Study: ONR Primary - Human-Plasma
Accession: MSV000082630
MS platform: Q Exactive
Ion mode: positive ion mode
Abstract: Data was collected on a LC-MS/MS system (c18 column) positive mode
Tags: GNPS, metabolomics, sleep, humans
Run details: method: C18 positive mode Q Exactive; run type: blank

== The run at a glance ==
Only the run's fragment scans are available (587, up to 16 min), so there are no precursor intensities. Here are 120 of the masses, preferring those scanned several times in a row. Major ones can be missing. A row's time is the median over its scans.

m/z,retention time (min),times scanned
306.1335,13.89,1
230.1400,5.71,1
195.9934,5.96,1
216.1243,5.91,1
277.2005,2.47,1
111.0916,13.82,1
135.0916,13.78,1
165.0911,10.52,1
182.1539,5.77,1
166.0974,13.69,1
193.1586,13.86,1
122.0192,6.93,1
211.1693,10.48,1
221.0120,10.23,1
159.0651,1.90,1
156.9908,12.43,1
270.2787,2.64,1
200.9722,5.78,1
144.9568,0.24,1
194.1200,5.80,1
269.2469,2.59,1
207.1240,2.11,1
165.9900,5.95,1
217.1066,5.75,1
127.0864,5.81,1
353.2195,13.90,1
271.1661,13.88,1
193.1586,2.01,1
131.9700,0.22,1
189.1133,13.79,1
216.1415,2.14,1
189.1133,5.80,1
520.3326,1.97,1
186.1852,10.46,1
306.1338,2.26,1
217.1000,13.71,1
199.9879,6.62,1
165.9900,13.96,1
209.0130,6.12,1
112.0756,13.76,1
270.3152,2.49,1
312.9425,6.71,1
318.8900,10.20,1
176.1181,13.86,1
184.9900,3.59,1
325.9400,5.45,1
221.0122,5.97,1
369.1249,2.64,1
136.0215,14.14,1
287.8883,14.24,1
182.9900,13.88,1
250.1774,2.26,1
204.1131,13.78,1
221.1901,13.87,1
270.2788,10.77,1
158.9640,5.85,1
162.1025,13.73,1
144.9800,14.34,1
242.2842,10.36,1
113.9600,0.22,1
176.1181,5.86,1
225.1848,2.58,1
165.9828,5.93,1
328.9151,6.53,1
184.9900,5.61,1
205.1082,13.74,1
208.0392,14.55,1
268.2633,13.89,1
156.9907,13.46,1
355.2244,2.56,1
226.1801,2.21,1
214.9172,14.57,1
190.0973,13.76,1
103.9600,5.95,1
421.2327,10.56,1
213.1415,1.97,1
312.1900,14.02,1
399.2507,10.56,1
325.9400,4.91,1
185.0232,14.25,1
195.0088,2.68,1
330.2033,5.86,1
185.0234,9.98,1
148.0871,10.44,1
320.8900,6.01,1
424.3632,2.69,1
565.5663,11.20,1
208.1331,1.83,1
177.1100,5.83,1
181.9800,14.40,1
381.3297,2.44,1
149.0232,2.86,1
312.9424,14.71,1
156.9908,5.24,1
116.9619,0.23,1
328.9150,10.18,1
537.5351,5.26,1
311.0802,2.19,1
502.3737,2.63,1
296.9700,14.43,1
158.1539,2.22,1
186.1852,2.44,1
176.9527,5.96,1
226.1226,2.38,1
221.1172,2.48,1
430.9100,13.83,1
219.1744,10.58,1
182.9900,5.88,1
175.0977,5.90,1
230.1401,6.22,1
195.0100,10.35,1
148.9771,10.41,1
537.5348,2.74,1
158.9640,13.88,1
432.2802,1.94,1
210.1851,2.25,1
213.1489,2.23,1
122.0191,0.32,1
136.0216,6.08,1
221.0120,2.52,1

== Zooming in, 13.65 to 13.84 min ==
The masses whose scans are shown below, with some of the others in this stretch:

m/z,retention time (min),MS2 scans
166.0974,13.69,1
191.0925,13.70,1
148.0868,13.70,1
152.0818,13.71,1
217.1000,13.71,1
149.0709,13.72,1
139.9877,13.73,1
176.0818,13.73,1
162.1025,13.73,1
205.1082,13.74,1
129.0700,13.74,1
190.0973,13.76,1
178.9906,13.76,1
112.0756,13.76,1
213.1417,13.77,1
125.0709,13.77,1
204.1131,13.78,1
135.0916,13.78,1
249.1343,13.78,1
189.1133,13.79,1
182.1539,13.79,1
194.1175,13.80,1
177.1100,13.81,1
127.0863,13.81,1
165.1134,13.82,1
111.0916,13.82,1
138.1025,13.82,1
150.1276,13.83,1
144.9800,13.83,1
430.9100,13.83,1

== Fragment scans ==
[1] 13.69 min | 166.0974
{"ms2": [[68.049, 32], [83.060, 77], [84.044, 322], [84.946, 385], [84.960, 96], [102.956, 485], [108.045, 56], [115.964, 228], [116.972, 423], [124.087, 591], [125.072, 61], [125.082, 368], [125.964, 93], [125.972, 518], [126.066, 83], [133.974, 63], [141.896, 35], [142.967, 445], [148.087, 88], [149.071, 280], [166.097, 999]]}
The ion is C8H12N3O+. Much of the strong signal is not assigned to this ion.

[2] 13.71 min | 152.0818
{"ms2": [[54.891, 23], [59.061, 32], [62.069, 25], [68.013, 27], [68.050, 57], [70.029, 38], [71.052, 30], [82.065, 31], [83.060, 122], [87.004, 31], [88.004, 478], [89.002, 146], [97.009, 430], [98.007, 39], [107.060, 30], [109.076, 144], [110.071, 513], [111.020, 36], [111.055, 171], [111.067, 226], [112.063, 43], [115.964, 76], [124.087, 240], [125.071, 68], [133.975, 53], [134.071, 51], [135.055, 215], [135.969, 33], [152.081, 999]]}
Tentative composition C7H10N3O+. Estimated probability 0.75.
Peak assignments: 59.061: C2H7N2+ loss of C5H3NO | 68.013: C3H2NO+ loss of C4H8N2 | 68.050: C4H6N+ loss of C3H4N2O | 70.029: C3H4NO+ loss of C4H6N2 | 82.065: C5H8N+ loss of C2H2N2O | 83.060: C4H7N2+ loss of C3H3NO | 107.060: C6H7N2+ loss of CH3NO | 109.076: C6H9N2+ loss of HNCO | 110.071: C5H8N3+ loss of C2H2O | 111.055: C5H7N2O+ loss of C2H3N | 124.087: C6H10N3+ loss of CO | 125.071: C6H9N2O+ loss of HCN | 134.071: C7H8N3+ loss of H2O | 135.055: C7H7N2O+ loss of NH3 | 152.081: C7H10N3O+ (precursor)

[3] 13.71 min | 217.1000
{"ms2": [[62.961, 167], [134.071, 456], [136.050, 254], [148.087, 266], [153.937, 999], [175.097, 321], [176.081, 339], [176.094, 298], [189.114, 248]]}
No formula scored well. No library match.

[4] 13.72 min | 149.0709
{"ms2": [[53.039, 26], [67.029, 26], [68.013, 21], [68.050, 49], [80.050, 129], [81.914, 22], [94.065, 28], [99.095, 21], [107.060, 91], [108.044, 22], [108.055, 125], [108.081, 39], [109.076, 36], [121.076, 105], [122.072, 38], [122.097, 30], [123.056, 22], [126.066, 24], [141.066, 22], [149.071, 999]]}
Tentative composition C8H9N2O+. Possibly formed in the source. Estimated probability 0.77.
Peak assignments: 53.039: C4H5+ loss of C4H4N2O | 67.029: C3H3N2+ loss of C5H6O | 68.013: C3H2NO+ loss of C5H7N | 68.050: C4H6N+ loss of C4H3NO | 80.050: C5H6N+ loss of C3H3NO | 94.065: C6H8N+ loss of C2HNO | 107.060: C6H7N2+ loss of C2H2O | 108.044: C6H6NO+ loss of C2H3N | 121.076: C7H9N2+ loss of CO | 123.056: C6H7N2O+ loss of C2H2 | 149.071: C8H9N2O+ (precursor)

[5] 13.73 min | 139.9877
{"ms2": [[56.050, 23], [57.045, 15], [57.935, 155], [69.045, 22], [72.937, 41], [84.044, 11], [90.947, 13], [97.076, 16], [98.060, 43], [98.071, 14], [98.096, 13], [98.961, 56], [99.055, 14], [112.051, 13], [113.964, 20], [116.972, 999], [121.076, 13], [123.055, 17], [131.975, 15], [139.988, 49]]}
Reads as inorganic or metal-containing ion. A better scan would help confirm this. Estimated probability 0.78.

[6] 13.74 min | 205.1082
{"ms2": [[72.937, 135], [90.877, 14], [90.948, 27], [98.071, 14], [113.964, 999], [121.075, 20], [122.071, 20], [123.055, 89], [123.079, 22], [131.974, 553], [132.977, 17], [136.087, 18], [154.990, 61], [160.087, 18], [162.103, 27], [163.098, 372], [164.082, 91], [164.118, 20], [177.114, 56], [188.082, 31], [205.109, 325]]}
The ion is C10H13N4O+. Another ion of the same compound would help confirm this. Much of the strong signal is not assigned to this ion.

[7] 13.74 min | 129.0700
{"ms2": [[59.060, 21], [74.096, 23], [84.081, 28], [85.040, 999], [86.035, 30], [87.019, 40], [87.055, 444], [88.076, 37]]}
No formula scored well. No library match.

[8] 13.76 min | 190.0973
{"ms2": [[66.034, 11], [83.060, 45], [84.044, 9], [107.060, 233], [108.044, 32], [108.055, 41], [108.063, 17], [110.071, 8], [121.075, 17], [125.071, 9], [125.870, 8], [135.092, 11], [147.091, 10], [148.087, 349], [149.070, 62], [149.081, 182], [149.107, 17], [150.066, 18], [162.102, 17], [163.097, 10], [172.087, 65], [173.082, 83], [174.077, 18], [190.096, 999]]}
C10H12N3O+; most likely C10H11N3O as [M+H]+. No structure assigned. Estimated probability 0.79.
Peak assignments: 83.060: C4H7N2+ loss of C6H5NO | 107.060: C6H7N2+ loss of C4H5NO | 108.044: C6H6NO+ loss of C4H6N2 | 108.055: C5H6N3+ loss of C5H6O | 121.075: C7H9N2+ loss of C3H3NO | 148.087: C8H10N3+ loss of C2H2O | 149.070: C8H9N2O+ loss of C2H3N | 150.066: C7H8N3O+ loss of C3H4 | 162.102: C9H12N3+ loss of CO | 172.087: C10H10N3+ loss of H2O | 190.096: C10H12N3O+ (precursor)
Candidates for C10H11N3O [M+H]+, with the chance of each: Cc1cc(C)n2c(=O)cc(C)nc2n1 (in silico) 0.10 | something else 0.90

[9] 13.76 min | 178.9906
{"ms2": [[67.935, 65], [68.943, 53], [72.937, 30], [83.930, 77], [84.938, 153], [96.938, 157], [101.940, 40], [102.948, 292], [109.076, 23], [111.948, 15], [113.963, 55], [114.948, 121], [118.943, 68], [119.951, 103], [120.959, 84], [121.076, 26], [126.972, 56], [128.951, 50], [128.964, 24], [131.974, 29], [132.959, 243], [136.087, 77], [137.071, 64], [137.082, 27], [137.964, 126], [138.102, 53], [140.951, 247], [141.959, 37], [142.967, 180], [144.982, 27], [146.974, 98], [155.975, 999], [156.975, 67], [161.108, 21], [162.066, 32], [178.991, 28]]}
Reads as inorganic or metal-containing ion. Estimated probability 0.80.

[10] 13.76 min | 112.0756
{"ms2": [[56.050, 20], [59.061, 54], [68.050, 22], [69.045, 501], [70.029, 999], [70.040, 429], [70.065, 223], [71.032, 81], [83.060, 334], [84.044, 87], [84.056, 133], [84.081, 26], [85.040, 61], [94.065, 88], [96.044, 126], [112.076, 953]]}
C6H10NO+; most likely C6H9NO as [M+H]+. No structure assigned.

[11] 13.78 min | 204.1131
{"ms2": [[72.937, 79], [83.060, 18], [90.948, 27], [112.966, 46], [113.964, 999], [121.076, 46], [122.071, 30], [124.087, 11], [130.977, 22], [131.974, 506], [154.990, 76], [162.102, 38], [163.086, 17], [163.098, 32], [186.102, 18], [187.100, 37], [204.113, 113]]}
Tentative composition C11H14N3O+. This spectrum alone may not be enough to confirm it. Much of the strong signal is not assigned to this ion.

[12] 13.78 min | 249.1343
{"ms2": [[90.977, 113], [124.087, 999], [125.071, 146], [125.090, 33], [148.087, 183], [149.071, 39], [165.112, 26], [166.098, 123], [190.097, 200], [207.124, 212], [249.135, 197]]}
Tentative composition C12H17N4O2+. Estimated probability 0.57.
Peak assignments: 124.087: C6H10N3+ loss of C6H7NO2 | 125.071: C6H9N2O+ loss of C6H8N2O | 148.087: C8H10N3+ loss of C4H7NO2 | 166.098: C8H12N3O+ loss of C4H5NO | 190.097: C10H12N3O+ loss of C2H5NO | 207.124: C10H15N4O+ loss of C2H2O | 249.135: C12H17N4O2+ (precursor)

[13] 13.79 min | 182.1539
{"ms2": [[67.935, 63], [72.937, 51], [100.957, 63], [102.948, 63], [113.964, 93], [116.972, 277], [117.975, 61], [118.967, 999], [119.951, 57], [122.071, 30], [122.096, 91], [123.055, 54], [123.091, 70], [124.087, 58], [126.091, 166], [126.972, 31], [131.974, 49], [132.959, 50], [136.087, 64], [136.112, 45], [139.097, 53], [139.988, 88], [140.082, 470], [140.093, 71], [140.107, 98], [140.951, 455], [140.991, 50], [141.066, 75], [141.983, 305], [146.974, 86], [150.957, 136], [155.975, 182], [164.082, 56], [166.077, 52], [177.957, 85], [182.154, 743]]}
Tentative composition C11H20NO+. This spectrum alone may not be enough to confirm it. Much of the strong signal is not assigned to this ion.

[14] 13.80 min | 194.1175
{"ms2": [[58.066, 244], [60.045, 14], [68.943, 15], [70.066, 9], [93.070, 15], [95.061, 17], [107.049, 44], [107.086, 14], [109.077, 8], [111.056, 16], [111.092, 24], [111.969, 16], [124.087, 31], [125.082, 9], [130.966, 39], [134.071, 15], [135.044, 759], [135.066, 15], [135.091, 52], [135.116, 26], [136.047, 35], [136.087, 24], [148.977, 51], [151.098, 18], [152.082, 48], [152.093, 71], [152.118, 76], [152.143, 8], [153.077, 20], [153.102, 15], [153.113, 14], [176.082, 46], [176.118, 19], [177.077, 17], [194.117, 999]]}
C11H16NO2+; most likely C11H15NO2 as [M+H]+. No structure assigned. A better scan would help confirm this. Estimated probability 0.79.
Peak assignments: 58.066: C3H8N+ loss of C8H8O2 | 107.049: C7H7O+ loss of C4H9NO | 135.044: C8H7O2+ loss of C3H9N | 194.117: C11H16NO2+ (precursor)

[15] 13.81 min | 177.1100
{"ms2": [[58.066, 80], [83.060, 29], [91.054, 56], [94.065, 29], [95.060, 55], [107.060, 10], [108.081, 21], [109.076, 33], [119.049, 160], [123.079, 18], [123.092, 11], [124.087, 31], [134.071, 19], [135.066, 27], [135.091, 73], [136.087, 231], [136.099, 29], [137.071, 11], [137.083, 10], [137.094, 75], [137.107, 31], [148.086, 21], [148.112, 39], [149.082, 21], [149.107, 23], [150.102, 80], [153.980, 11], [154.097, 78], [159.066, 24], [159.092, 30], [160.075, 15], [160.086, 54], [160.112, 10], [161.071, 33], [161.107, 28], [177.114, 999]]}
No formula scored well. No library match.

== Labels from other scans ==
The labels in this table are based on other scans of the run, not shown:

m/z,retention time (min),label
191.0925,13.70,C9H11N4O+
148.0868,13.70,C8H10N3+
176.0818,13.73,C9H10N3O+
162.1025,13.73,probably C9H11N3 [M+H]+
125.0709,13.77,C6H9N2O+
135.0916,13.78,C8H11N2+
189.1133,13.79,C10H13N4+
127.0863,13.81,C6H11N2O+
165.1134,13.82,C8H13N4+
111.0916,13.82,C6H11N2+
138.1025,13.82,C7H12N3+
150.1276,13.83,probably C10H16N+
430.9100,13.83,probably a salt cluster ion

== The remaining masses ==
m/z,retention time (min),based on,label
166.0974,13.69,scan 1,probably C8H12N3O+ (the spectrum may be mixed)
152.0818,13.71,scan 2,tentatively C7H10N3O+
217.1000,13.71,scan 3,unknown
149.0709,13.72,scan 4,tentatively C8H9N2O+
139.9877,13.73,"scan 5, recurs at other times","probably an inorganic or metal-containing ion (perhaps background, or a peak's tail)"
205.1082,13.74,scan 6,probably C10H13N4O+ (the spectrum may be mixed)
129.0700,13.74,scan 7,unknown
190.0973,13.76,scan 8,probably C10H11N3O [M+H]+
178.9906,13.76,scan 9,probably an inorganic or metal-containing ion
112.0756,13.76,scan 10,probably C6H9NO [M+H]+
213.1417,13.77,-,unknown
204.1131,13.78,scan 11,tentatively C11H14N3O+ (the spectrum may be mixed)
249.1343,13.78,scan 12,tentatively C12H17N4O2+
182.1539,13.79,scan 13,tentatively C11H20NO+ (the spectrum may be mixed)
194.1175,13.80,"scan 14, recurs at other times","probably C11H15NO2 [M+H]+ (perhaps background, or a peak's tail)"
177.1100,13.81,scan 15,unknown
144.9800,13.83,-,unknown